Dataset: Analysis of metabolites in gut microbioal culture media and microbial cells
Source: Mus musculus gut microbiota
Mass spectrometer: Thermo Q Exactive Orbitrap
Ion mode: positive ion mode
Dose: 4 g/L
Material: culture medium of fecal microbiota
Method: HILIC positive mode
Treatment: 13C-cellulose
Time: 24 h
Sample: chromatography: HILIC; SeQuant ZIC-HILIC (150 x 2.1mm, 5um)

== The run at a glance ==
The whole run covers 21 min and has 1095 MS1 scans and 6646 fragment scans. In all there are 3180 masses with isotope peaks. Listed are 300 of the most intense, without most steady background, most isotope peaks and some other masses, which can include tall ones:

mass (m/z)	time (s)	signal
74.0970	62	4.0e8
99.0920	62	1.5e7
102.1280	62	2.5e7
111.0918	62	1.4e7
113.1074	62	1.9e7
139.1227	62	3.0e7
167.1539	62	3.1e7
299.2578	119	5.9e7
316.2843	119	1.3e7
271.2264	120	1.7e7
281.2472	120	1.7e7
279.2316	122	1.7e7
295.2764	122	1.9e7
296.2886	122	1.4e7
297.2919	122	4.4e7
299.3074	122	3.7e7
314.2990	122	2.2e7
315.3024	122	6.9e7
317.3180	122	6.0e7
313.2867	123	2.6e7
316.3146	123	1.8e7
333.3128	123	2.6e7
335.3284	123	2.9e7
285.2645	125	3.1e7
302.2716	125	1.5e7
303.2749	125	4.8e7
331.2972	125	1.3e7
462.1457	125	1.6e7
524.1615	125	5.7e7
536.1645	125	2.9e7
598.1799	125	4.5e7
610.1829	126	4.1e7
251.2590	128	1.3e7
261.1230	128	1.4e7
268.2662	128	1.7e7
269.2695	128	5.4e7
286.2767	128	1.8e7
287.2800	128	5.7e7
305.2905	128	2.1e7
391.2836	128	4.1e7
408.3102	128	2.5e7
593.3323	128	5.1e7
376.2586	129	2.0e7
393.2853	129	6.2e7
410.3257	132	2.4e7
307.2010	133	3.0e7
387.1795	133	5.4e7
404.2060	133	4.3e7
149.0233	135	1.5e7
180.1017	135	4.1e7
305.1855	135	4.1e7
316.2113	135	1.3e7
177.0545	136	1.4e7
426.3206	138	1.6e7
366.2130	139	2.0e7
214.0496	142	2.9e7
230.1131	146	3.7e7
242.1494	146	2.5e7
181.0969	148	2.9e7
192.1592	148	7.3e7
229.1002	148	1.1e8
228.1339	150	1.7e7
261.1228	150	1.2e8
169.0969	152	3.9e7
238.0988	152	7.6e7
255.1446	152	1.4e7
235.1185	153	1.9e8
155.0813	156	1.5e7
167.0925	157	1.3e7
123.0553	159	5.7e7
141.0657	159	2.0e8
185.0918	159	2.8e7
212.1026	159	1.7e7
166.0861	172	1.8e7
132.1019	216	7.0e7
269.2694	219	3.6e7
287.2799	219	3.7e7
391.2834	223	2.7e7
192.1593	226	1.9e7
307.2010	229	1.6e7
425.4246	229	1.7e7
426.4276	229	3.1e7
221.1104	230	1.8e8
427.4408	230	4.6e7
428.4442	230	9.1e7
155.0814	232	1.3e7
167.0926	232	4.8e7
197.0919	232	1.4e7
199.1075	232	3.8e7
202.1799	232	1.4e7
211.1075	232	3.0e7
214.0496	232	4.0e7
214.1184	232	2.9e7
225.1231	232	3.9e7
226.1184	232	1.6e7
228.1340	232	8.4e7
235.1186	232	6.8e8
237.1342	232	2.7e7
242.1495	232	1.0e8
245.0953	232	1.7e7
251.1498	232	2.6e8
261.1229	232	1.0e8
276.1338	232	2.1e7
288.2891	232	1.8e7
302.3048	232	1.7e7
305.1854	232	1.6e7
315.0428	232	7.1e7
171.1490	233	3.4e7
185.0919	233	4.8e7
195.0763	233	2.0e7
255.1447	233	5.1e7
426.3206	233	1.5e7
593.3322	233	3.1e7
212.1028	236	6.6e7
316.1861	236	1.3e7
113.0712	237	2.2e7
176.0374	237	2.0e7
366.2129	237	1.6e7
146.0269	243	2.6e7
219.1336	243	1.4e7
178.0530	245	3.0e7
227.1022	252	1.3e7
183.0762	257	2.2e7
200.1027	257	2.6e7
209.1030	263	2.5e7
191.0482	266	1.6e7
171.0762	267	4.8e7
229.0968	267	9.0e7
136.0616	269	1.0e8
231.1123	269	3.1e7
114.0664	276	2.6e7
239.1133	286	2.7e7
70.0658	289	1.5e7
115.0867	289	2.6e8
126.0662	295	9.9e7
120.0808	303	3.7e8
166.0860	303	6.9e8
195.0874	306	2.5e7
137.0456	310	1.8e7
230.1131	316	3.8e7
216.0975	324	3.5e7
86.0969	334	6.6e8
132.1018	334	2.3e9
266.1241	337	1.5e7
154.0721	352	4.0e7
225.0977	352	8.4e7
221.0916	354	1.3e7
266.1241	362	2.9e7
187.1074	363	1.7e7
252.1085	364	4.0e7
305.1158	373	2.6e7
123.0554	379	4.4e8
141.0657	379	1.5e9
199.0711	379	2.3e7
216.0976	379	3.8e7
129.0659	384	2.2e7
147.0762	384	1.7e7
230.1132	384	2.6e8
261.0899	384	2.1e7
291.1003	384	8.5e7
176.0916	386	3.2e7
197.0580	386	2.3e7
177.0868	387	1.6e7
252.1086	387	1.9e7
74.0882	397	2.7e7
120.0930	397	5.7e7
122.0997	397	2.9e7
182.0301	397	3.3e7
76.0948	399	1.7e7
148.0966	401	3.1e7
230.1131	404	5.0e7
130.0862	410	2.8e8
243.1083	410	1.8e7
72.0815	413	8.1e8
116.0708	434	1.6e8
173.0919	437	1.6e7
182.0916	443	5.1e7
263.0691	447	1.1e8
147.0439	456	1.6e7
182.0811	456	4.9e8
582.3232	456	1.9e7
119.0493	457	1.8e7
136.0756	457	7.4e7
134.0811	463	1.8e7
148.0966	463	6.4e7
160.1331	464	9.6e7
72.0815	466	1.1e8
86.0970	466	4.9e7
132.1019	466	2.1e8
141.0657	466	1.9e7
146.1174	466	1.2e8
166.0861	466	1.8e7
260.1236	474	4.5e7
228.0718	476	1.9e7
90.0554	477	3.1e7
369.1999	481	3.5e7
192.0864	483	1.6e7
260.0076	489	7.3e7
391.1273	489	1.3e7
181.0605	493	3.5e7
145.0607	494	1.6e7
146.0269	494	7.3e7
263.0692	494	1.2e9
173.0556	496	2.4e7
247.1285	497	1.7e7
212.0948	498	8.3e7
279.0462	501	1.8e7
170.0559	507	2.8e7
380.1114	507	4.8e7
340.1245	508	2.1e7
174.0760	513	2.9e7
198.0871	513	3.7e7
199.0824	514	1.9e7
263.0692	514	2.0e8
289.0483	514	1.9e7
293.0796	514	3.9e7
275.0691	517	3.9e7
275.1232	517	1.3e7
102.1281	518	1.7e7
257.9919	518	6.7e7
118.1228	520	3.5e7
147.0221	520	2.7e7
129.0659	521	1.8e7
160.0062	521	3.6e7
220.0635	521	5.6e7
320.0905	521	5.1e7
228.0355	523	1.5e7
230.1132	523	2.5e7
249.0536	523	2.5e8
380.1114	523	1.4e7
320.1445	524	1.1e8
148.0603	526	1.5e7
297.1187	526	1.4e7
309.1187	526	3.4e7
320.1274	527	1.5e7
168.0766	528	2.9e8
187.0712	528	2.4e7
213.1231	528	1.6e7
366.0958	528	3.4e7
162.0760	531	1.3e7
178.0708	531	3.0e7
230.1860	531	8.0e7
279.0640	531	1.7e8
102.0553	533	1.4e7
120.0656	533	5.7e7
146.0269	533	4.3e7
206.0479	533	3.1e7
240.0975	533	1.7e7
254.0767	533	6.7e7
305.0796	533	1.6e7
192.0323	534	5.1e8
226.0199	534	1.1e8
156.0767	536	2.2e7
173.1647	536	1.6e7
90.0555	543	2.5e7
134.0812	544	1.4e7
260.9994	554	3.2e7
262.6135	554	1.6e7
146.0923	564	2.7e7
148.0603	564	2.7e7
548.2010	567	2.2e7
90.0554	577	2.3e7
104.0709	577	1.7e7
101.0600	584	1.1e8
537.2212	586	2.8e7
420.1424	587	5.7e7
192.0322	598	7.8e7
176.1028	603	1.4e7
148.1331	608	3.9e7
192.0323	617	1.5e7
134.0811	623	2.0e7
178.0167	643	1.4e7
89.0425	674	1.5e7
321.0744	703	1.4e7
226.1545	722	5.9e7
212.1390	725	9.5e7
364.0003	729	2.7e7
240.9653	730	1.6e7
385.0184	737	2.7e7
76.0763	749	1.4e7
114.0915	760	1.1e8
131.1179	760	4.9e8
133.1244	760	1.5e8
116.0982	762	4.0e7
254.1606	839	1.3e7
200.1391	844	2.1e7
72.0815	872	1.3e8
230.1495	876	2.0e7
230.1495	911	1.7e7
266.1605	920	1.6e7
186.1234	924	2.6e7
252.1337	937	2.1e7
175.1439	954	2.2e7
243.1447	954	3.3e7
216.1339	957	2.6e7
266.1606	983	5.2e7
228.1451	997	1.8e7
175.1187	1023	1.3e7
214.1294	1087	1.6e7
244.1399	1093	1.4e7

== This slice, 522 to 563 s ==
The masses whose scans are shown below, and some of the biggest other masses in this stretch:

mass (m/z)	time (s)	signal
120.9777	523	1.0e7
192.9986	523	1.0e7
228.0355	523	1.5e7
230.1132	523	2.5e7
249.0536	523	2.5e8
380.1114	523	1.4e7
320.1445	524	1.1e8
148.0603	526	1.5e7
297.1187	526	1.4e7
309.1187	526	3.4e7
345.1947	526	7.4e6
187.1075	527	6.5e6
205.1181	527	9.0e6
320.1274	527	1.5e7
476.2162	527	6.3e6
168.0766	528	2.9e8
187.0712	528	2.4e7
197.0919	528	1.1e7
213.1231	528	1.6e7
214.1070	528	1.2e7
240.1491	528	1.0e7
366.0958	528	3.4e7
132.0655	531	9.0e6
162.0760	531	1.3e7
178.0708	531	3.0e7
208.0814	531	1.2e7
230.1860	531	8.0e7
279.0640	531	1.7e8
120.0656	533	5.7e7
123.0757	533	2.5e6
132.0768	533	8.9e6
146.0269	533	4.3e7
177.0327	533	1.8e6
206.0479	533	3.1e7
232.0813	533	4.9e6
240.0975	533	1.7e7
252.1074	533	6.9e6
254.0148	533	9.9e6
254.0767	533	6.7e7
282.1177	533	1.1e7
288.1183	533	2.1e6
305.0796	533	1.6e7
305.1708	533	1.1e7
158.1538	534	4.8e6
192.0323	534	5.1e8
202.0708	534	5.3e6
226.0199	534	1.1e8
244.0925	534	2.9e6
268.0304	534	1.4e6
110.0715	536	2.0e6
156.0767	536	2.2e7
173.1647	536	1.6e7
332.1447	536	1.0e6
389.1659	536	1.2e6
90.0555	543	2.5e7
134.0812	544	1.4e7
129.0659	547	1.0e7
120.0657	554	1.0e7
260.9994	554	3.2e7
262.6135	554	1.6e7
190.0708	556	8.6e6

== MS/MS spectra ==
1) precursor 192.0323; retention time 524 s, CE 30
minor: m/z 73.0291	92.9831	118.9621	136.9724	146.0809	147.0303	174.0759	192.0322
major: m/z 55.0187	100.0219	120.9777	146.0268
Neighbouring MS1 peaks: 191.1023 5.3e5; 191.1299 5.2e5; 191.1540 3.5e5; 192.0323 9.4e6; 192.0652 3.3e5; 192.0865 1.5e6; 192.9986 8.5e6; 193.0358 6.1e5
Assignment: Ion C6H10NO4S+, likely [M+H]+ of C6H9NO4S; structure open. (p = 0.92). Class: Carboxylic acids and derivatives.
Assigned peaks: 192.0322 = precursor; 146.0268 = C5H8NO2S+ (CH2O2 lost); 100.0219 = C4H6NS+ (C2H4O4 lost); 73.0291 = C3H5O2+; 55.0187 = C3H3O+
Candidates for C6H9NO4S [M+H]+, with the chance of each: thiomorpholine-2,5-dicarboxylic acid, O=C(O)C1CSC(C(=O)O)CN1 (0.22); 2-methyl-1,3-thiazolidine-2,4-dicarboxylic acid, CC1(C(=O)O)NC(C(=O)O)CS1 (0.22); thiomorpholine-3,5-dicarboxylic acid, O=C(O)C1CSCC(C(=O)O)N1 (0.06); 2-(carboxymethyl)-1,3-thiazolidine-4-carboxylic acid, O=C(O)CC1NC(C(=O)O)CS1 (0.04); none of these (0.46)

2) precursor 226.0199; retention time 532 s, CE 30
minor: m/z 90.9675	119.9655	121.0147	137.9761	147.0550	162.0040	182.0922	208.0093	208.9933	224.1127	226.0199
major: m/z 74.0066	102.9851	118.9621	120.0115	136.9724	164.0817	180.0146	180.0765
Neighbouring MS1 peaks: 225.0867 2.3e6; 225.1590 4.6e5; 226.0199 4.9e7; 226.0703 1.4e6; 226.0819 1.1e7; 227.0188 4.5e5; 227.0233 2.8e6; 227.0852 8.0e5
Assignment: Ion C6H12NO4S2+, likely [M+H]+ of C6H11NO4S2; structure open. (p = 0.95). Class: Carboxylic acids and derivatives.
Assigned peaks: 226.0199 = precursor; 208.9933 = C6H9O4S2+ (NH3 lost); 180.0146 = C5H10NO2S2+ (CH2O2 lost); 162.0040 = C5H8NOS2+ (CH2O2 + H2O lost); 136.9724 = C3H5O2S2+ (C3H7NO2 lost); 120.0115 = C3H6NO2S+; 118.9621 = C3H3OS2+; 102.9851 = C3H3O2S+; 90.9675 = C2H3S2+; 74.0066 = C2H4NS+
Candidates for C6H11NO4S2 [M+H]+, with the chance of each: 2-amino-3-(2-carboxyethyldisulfanyl)propanoic acid, NC(CSSCCC(=O)O)C(=O)O (in silico) (0.21); 2-amino-3-(1-carboxyethyldisulfanyl)propanoic acid, CC(SSCC(N)C(=O)O)C(=O)O (0.04); none of these (0.75)

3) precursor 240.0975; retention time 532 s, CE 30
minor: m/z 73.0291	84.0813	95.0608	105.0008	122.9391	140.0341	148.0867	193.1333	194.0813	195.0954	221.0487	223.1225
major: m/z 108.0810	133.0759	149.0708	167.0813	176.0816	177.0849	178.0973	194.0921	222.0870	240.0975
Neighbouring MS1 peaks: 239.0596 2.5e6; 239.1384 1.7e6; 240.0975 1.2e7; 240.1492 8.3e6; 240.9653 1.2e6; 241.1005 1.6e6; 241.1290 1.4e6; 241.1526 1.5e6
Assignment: Composition C10H14N3O4+; not identified further. (p = 0.99).
Assigned peaks: 240.0975 = precursor; 222.0870 = C10H12N3O3+ (H2O lost); 194.0921 = C9H12N3O2+ (CH2O2 lost); 178.0973 = C9H12N3O+ (CH2O3 lost); 176.0816 = C9H10N3O+ (CH2O2 + H2O lost); 167.0813 = C8H11N2O2+ (C2H3NO2 lost); 149.0708 = C8H9N2O+ (C2H5NO3 lost); 140.0341 = C6H6NO3+; 133.0759 = C8H9N2+; 108.0810 = C7H10N+; 95.0608 = C5H7N2+; 84.0813 = C5H10N+; 73.0291 = C3H5O2+

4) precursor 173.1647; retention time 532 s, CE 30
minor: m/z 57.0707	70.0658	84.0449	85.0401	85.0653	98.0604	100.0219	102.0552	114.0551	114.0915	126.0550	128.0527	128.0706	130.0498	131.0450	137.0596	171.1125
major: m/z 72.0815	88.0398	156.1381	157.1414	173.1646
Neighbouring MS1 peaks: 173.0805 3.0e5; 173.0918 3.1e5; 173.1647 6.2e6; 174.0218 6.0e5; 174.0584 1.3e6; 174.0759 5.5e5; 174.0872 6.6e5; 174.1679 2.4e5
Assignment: Ion C9H21N2O+, likely [M+H]+ of C9H20N2O; structure open. (p = 0.98).
Assigned peaks: 173.1646 = precursor; 156.1381 = C9H18NO+ (NH3 lost); 114.0915 = C6H12NO+ (C3H9N lost); 85.0653 = C5H9O+ (C4H12N2 lost); 72.0815 = C4H10N+; 70.0658 = C4H8N+

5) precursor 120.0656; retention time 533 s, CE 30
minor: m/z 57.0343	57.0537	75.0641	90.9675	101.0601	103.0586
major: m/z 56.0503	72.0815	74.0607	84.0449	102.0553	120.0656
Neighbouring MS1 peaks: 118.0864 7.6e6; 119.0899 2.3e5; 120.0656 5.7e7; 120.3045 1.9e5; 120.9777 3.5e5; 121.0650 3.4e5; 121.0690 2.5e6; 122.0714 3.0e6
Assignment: Composition C4H10NO3+; not identified further. (p = 1.00).
Assigned peaks: 120.0656 = precursor; 102.0553 = C4H8NO2+ (H2O lost); 84.0449 = C4H6NO+ (2 H2O lost); 74.0607 = C3H8NO+ (CH2O2 lost); 57.0343 = C3H5O+ (CH5NO2 lost); 56.0503 = C3H6N+ (CH2O2 + H2O lost)

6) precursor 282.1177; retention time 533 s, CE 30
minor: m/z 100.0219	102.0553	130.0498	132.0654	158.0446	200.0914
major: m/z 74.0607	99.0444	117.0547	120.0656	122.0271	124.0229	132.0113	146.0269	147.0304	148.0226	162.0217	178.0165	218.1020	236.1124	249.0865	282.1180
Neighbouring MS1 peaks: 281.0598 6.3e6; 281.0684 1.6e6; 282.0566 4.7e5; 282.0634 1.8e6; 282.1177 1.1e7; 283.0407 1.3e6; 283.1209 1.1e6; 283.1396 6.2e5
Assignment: Tentative composition C10H20NO8+.

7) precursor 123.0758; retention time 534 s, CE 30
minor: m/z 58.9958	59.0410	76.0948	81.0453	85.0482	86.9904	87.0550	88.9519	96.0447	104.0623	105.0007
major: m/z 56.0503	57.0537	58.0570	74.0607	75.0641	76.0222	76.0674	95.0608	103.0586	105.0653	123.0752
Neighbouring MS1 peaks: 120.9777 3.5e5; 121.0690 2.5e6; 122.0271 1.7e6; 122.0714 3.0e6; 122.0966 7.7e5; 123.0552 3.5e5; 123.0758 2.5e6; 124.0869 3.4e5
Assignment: Mass differences fit H2O to 105.0653. Fragments with one fitting formula: 105.0653 C3H9N2O2+, 74.0607 C3H8NO+, 56.0503 C3H6N+.

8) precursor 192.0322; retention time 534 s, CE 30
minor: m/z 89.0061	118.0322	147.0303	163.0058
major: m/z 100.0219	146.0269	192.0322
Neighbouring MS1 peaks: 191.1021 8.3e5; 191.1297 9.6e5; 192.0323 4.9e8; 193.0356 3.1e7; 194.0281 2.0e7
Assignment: Ion C6H10NO4S+, likely [M+H]+ of C6H9NO4S; structure open. (p = 0.99).
Assigned peaks: 192.0322 = precursor; 163.0058 = C5H7O4S+ (CH3N lost); 146.0269 = C5H8NO2S+ (CH2O2 lost); 100.0219 = C4H6NS+ (C2H4O4 lost)
Candidates for C6H9NO4S [M+H]+, with the chance of each: thiomorpholine-2,5-dicarboxylic acid, O=C(O)C1CSC(C(=O)O)CN1 (0.24); 2-methyl-1,3-thiazolidine-2,4-dicarboxylic acid, CC1(C(=O)O)NC(C(=O)O)CS1 (0.23); thiomorpholine-3,5-dicarboxylic acid, O=C(O)C1CSCC(C(=O)O)N1 (0.06); 2-(carboxymethyl)-1,3-thiazolidine-4-carboxylic acid, O=C(O)CC1NC(C(=O)O)CS1 (0.04); none of these (0.43)

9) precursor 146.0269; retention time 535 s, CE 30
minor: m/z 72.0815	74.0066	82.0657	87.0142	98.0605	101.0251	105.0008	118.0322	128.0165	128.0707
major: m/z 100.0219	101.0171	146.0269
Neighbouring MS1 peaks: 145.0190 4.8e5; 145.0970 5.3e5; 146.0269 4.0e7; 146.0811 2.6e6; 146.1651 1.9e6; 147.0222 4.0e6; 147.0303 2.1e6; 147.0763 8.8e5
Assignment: Composition C5H8NO2S+; not identified further. (p = 1.00).
Assigned peaks: 146.0269 = precursor; 105.0008 = C3H5O2S+ (C2H3N lost); 100.0219 = C4H6NS+ (CH2O2 lost)

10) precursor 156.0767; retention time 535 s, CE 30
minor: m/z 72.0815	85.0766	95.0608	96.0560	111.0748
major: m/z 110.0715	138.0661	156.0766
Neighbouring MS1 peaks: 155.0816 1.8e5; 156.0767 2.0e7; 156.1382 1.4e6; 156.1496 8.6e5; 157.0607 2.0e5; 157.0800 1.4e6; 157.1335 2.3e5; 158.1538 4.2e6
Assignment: Composition C6H10N3O2+; not identified further. (p = 1.00).
Assigned peaks: 156.0766 = precursor; 138.0661 = C6H8N3O+ (H2O lost); 110.0715 = C5H8N3+ (CH2O2 lost); 95.0608 = C5H7N2+ (CH3NO2 lost)

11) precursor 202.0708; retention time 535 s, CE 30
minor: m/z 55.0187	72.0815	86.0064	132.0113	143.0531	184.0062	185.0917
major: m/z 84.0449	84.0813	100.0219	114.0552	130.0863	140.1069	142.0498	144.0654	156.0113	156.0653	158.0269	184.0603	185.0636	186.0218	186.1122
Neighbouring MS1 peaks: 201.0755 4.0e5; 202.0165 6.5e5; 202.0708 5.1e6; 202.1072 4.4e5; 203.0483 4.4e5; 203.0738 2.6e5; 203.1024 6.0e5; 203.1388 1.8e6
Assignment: Composition C8H12NO5+; not identified further. (p = 0.99).
Assigned peaks: 184.0603 = C8H10NO4+ (H2O lost); 156.0653 = C7H10NO3+ (CH2O2 lost); 144.0654 = C6H10NO3+ (C2H2O2 lost); 142.0498 = C6H8NO3+ (C2H4O2 lost); 130.0863 = C6H12NO2+ (C2O3 lost); 114.0552 = C5H8NO2+ (C3H4O3 lost); 84.0813 = C5H10N+; 84.0449 = C4H6NO+; 72.0815 = C4H10N+; 55.0187 = C3H3O+
Candidates for C8H11NO5 [M+H]+, with the chance of each: 1-(2-carboxyethyl)-5-oxopyrrolidine-2-carboxylic acid, O=C(O)CCN1C(=O)CCC1C(=O)O (0.20); none of these (0.80)

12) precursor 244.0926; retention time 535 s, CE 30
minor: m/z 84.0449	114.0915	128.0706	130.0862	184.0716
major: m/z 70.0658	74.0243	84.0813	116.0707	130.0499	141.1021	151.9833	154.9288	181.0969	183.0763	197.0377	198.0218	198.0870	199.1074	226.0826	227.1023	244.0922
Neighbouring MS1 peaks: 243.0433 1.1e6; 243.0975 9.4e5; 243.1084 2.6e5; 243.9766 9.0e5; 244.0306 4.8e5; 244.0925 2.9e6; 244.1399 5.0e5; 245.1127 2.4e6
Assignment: Composition C9H14N3O5+; not identified further. (p = 0.96).
Assigned peaks: 244.0922 = precursor; 226.0826 = C9H12N3O4+ (H2O lost); 198.0870 = C8H12N3O3+ (CH2O2 lost); 184.0716 = C7H10N3O3+ (C2H4O2 lost); 183.0763 = C8H11N2O3+ (CH3NO2 lost); 141.1021 = C7H13N2O+; 130.0862 = C6H12NO2+; 130.0499 = C5H8NO3+; 128.0706 = C6H10NO2+; 116.0707 = C5H10NO2+; 114.0915 = C6H12NO+; 84.0813 = C5H10N+; 84.0449 = C4H6NO+; 74.0243 = C2H4NO2+; 70.0658 = C4H8N+

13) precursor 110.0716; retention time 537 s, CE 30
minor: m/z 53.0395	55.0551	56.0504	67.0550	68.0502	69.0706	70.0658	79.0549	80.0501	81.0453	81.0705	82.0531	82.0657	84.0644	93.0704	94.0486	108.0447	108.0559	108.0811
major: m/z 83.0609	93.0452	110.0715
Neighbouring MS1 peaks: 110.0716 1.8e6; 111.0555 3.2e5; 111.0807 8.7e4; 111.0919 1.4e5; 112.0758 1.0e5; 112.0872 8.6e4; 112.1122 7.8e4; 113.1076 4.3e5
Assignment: Comes out with scan 10, whose fragments include this mass, so it may be a piece broken off in the ion source. From this scan alone: Composition C5H8N3+; not identified further. May be an in-source fragment. (p = 1.00).
Assigned peaks: 110.0715 = precursor; 93.0452 = C5H5N2+ (NH3 lost); 83.0609 = C4H7N2+ (HCN lost); 81.0453 = C4H5N2+ (CH3N lost); 70.0658 = C4H8N+ (CN2 lost); 68.0502 = C4H6N+ (CH2N2 lost); 56.0504 = C3H6N+ (C2H2N2 lost); 55.0551 = C4H7+ (CHN3 lost)

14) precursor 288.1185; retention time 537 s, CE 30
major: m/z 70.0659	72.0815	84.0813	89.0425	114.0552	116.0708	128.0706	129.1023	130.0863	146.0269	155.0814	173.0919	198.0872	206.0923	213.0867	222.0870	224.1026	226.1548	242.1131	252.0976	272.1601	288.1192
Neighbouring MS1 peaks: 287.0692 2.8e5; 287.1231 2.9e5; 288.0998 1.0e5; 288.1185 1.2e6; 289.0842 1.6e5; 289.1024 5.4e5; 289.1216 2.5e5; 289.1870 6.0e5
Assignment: Ion C11H18N3O6+, likely [M+H]+ of C11H17N3O6; structure open. (p = 0.91).
Assigned peaks: 288.1192 = precursor; 252.0976 = C11H14N3O4+ (2 H2O lost); 242.1131 = C10H16N3O4+ (CH2O2 lost); 224.1026 = C10H14N3O3+ (CH2O2 + H2O lost); 222.0870 = C10H12N3O3+; 213.0867 = C9H13N2O4+ (C2H5NO2 lost); 206.0923 = C10H12N3O2+; 198.0872 = C8H12N3O3+ (C3H6O3 lost); 173.0919 = C7H13N2O3+; 155.0814 = C7H11N2O2+; 130.0863 = C6H12NO2+; 129.1023 = C6H13N2O+; 128.0706 = C6H10NO2+; 116.0708 = C5H10NO2+; 114.0552 = C5H8NO2+; 84.0813 = C5H10N+; 72.0815 = C4H10N+; 70.0659 = C4H8N+

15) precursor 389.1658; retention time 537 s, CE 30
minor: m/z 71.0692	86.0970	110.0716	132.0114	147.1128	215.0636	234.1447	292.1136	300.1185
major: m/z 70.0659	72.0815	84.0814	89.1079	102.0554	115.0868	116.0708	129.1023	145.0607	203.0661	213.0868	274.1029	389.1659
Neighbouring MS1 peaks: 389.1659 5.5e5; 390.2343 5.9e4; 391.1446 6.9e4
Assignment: Ion C15H25N4O8+, likely [M+H]+ of C15H24N4O8; structure open. (p = 0.96).
Assigned peaks: 389.1659 = precursor; 300.1185 = C12H18N3O6+ (C3H7NO2 lost); 292.1136 = C10H18N3O7+ (C5H7NO lost); 274.1029 = C10H16N3O6+; 234.1447 = C9H20N3O4+; 213.0868 = C9H13N2O4+; 203.0661 = C7H11N2O5+; 147.1128 = C6H15N2O2+; 145.0607 = C5H9N2O3+; 129.1023 = C6H13N2O+; 116.0708 = C5H10NO2+; 115.0868 = C5H11N2O+; 110.0716 = C5H8N3+; 102.0554 = C4H8NO2+; 89.1079 = C4H13N2+; 86.0970 = C5H12N+; 84.0814 = C5H10N+; 72.0815 = C4H10N+; 70.0659 = C4H8N+
Candidates for C15H24N4O8 [M+H]+, with the chance of each: CC(NC(=O)C(CO)NC(=O)C(CC(=O)O)NC(=O)C1CCCN1)C(=O)O (in silico) (0.12); none of these (0.88)

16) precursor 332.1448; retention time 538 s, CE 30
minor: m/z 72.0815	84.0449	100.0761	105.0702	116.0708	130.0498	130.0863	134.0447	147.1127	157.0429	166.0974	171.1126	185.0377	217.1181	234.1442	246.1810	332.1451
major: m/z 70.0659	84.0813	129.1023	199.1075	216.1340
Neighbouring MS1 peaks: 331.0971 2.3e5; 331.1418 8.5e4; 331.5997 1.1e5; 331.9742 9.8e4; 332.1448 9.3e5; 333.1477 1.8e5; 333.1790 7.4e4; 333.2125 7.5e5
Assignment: Ion C13H22N3O7+, likely [M+H]+ of C13H21N3O7; structure open. (p = 0.97).
Assigned peaks: 332.1451 = precursor; 234.1442 = C9H20N3O4+ (C4H2O3 lost); 217.1181 = C9H17N2O4+; 216.1340 = C9H18N3O3+; 199.1075 = C9H15N2O3+; 166.0974 = C8H12N3O+; 130.0498 = C5H8NO3+; 129.1023 = C6H13N2O+; 116.0708 = C5H10NO2+; 105.0702 = C8H9+; 100.0761 = C5H10NO+; 84.0813 = C5H10N+; 84.0449 = C4H6NO+; 72.0815 = C4H10N+; 70.0659 = C4H8N+

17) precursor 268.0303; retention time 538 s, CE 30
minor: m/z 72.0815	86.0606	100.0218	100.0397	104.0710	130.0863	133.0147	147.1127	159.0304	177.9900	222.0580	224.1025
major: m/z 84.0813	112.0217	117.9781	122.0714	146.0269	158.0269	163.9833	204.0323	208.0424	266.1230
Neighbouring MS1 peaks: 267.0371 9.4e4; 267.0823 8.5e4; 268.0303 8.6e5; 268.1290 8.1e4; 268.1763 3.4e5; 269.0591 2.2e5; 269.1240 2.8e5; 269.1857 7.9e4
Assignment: Unknown.

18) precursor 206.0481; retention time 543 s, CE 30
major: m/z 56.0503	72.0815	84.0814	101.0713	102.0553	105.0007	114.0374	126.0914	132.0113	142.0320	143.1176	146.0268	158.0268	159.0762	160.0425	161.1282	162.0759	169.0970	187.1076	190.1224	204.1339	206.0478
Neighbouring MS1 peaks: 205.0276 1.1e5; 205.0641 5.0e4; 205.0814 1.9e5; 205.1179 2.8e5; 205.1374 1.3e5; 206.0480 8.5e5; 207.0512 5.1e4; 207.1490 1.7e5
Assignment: Composition C7H12NO4S+; not identified further. (p = 0.97).
Assigned peaks: 206.0478 = precursor; 162.0759 = C6H12NO4+ (CS lost); 160.0425 = C6H10NO2S+ (CH2O2 lost); 158.0268 = C6H8NO2S+ (CH4O2 lost); 146.0268 = C5H8NO2S+ (C2H4O2 lost); 142.0320 = C6H8NOS+ (CH2O2 + H2O lost); 132.0113 = C4H6NO2S+ (C3H6O2 lost); 126.0914 = C7H12NO+ (SO3 lost); 114.0374 = C5H8NS+ (C2H4O4 lost); 105.0007 = C3H5O2S+; 102.0553 = C4H8NO2+; 84.0814 = C5H10N+; 72.0815 = C4H10N+; 56.0503 = C3H6N+

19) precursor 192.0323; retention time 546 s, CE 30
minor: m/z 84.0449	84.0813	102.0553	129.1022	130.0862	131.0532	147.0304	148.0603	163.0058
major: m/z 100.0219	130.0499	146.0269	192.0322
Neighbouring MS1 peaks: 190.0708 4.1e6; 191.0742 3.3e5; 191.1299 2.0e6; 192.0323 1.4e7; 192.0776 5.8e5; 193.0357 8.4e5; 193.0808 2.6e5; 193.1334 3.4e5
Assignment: Ion C6H10NO4S+, likely [M+H]+ of C6H9NO4S; structure open. (p = 0.95). Class: Carboxylic acids and derivatives.
Assigned peaks: 192.0322 = precursor; 163.0058 = C5H7O4S+ (CH3N lost); 146.0269 = C5H8NO2S+ (CH2O2 lost); 130.0499 = C5H8NO3+ (CH2OS lost); 100.0219 = C4H6NS+ (C2H4O4 lost); 84.0813 = C5H10N+
Candidates for C6H9NO4S [M+H]+, with the chance of each: thiomorpholine-2,5-dicarboxylic acid, O=C(O)C1CSC(C(=O)O)CN1 (0.34); 2-methyl-1,3-thiazolidine-2,4-dicarboxylic acid, CC1(C(=O)O)NC(C(=O)O)CS1 (0.19); thiomorpholine-3,5-dicarboxylic acid, O=C(O)C1CSCC(C(=O)O)N1 (0.09); none of these (0.38)

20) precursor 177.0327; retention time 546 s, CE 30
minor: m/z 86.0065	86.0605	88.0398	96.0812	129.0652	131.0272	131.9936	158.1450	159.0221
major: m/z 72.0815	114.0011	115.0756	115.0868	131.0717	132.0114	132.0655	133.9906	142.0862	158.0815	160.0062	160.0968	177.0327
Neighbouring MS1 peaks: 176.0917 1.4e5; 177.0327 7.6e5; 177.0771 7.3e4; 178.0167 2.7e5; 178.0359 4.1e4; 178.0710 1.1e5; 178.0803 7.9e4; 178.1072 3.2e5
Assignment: Composition C5H9N2O3S+; not identified further. (p = 0.97).
Assigned peaks: 177.0327 = precursor; 160.0062 = C5H6NO3S+ (NH3 lost); 159.0221 = C5H7N2O2S+ (H2O lost); 133.9906 = C3H4NO3S+ (C2H5N lost); 132.0114 = C4H6NO2S+ (CH3NO lost); 131.0272 = C4H7N2OS+ (CH2O2 lost); 129.0652 = C5H9N2O2+ (OS lost); 114.0011 = C4H4NOS+ (CH5NO2 lost); 88.0398 = C3H6NO2+ (C2H3NOS lost); 86.0605 = C4H8NO+ (CHNO2S lost); 86.0065 = C3H4NS+ (C2H5NO3 lost)

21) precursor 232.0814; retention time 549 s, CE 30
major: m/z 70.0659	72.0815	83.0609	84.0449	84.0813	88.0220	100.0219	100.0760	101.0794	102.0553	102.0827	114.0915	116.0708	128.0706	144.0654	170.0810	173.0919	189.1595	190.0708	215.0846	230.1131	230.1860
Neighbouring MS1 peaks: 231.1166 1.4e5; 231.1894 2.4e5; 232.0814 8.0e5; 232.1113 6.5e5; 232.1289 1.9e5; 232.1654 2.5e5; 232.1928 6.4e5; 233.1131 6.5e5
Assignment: Tentative composition C9H14NO6+. (p = 0.80) The spectrum may be mixed.
Assigned peaks: 190.0708 = C7H12NO5+ (C2H2O lost); 170.0810 = C8H12NO3+ (CH2O3 lost); 144.0654 = C6H10NO3+ (C3H4O3 lost); 128.0706 = C6H10NO2+; 116.0708 = C5H10NO2+; 114.0915 = C6H12NO+; 102.0553 = C4H8NO2+; 100.0760 = C5H10NO+; 84.0813 = C5H10N+; 84.0449 = C4H6NO+; 72.0815 = C4H10N+; 70.0659 = C4H8N+

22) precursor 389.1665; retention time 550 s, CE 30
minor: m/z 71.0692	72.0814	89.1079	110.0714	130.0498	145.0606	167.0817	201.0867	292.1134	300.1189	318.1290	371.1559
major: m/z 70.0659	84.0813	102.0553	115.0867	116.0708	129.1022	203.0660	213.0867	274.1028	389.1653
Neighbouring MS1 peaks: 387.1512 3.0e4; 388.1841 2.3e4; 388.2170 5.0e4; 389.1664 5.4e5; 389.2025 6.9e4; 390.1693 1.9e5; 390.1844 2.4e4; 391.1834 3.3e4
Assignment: Ion C15H25N4O8+, likely [M+H]+ of C15H24N4O8; structure open. (p = 0.99).
Assigned peaks: 389.1653 = precursor; 300.1189 = C12H18N3O6+ (C3H7NO2 lost); 292.1134 = C10H18N3O7+ (C5H7NO lost); 274.1028 = C10H16N3O6+; 213.0867 = C9H13N2O4+; 203.0660 = C7H11N2O5+; 201.0867 = C8H13N2O4+; 167.0817 = C8H11N2O2+; 145.0606 = C5H9N2O3+; 130.0498 = C5H8NO3+; 129.1022 = C6H13N2O+; 116.0708 = C5H10NO2+; 115.0867 = C5H11N2O+; 102.0553 = C4H8NO2+; 89.1079 = C4H13N2+; 84.0813 = C5H10N+; 72.0814 = C4H10N+; 70.0659 = C4H8N+
Candidates for C15H24N4O8 [M+H]+, with the chance of each: CC(NC(=O)C(CO)NC(=O)C(CC(=O)O)NC(=O)C1CCCN1)C(=O)O (in silico) (0.12); none of these (0.88)

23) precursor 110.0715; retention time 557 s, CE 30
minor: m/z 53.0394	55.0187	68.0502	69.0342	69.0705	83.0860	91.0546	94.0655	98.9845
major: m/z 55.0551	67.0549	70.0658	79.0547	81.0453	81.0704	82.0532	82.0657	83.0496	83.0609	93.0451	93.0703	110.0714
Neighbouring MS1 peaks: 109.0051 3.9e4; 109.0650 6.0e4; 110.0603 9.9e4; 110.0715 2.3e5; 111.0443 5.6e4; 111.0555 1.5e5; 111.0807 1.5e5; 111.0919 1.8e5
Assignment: This mass peaks at the same time as that of scan 10, which has this ion among its fragments, so it may be a piece broken off in the ion source. From this scan alone: Composition C5H8N3+; not identified further. May be an in-source fragment.

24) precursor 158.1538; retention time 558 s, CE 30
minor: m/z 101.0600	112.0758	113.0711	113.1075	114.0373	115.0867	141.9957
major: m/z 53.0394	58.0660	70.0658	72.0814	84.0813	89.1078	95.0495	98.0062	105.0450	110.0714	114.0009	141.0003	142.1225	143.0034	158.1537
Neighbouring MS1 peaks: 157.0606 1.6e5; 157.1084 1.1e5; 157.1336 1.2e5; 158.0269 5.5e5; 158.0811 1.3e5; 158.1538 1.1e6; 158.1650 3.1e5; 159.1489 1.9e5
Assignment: Ion C9H20NO+, likely [M+H]+ of C9H19NO; structure open.

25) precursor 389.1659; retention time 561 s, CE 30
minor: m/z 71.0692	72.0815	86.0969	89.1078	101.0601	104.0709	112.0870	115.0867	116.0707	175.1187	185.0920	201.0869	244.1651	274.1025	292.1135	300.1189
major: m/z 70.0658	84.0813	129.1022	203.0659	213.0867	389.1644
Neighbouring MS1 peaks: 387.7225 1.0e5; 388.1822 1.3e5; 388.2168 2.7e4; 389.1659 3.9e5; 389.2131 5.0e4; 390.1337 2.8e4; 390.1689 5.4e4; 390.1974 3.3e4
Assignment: Ion C15H25N4O8+, likely [M+H]+ of C15H24N4O8; structure open. (p = 0.98).
Assigned peaks: 389.1644 = precursor; 300.1189 = C12H18N3O6+ (C3H7NO2 lost); 292.1135 = C10H18N3O7+ (C5H7NO lost); 274.1025 = C10H16N3O6+; 244.1651 = C11H22N3O3+; 213.0867 = C9H13N2O4+; 203.0659 = C7H11N2O5+; 201.0869 = C8H13N2O4+; 185.0920 = C8H13N2O3+; 175.1187 = C6H15N4O2+; 129.1022 = C6H13N2O+; 116.0707 = C5H10NO2+; 115.0867 = C5H11N2O+; 112.0870 = C5H10N3+; 104.0709 = C4H10NO2+; 101.0601 = C5H9O2+; 86.0969 = C5H12N+; 84.0813 = C5H10N+; 72.0815 = C4H10N+; 70.0658 = C4H8N+
Candidates for C15H24N4O8 [M+H]+, with the chance of each: CC(NC(=O)C(CO)NC(=O)C(CC(=O)O)NC(=O)C1CCCN1)C(=O)O (in silico) (0.12); none of these (0.88)

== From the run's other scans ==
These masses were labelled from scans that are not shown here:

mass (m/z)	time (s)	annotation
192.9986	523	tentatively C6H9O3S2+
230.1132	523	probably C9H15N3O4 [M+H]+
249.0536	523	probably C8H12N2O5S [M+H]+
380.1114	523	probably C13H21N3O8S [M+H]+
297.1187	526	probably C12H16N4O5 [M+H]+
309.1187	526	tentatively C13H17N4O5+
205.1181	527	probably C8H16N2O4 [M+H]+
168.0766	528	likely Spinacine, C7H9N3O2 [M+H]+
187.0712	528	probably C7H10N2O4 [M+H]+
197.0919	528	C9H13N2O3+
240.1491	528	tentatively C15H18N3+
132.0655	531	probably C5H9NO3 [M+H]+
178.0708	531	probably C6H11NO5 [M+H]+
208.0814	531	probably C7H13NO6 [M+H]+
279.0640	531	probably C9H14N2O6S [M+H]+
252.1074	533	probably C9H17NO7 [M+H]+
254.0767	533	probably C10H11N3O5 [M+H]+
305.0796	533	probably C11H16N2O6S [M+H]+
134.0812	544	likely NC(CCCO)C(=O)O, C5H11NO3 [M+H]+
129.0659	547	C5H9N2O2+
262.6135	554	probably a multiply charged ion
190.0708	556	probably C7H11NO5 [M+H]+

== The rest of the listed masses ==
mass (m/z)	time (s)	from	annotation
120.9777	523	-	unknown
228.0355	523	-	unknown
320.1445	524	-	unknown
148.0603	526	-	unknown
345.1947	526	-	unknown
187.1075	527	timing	probably [M+H-H2O]+ of the molecule that gives 205.1181 (C8H16N2O4)
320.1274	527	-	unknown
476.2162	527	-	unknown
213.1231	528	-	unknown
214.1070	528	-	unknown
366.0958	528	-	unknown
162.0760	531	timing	probably an in-source fragment of the molecule that gives 206.0479 (C7H12NO4S+)
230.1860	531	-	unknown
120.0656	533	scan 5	C4H10NO3+
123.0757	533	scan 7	unknown
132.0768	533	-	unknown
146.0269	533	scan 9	C5H8NO2S+
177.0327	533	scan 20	C5H9N2O3S+
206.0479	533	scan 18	C7H12NO4S+
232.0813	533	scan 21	tentatively C9H14NO6+ (the spectrum may be mixed)
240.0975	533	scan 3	C10H14N3O4+
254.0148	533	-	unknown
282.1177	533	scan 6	tentatively C10H20NO8+
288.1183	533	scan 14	probably C11H17N3O6 [M+H]+
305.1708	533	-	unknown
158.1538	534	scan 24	probably C9H19NO [M+H]+
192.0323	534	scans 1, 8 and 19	probably C6H9NO4S [M+H]+
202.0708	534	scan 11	C8H12NO5+
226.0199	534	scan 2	probably C6H11NO4S2 [M+H]+
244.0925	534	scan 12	C9H14N3O5+
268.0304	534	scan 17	unknown
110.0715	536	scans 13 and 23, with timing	C5H8N3+, probably an in-source fragment of the molecule that gives 156.0767 (C6H10N3O2+)
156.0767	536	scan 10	C6H10N3O2+
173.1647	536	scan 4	probably C9H20N2O [M+H]+
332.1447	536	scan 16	probably C13H21N3O7 [M+H]+
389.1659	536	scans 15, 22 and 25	probably C15H24N4O8 [M+H]+
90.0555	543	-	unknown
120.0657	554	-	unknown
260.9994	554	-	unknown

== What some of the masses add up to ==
- At 527 s, 2 masses probably come from one molecule, C8H16N2O4: 205.1181 [M+H]+ and 187.1075 [M+H-H2O]+.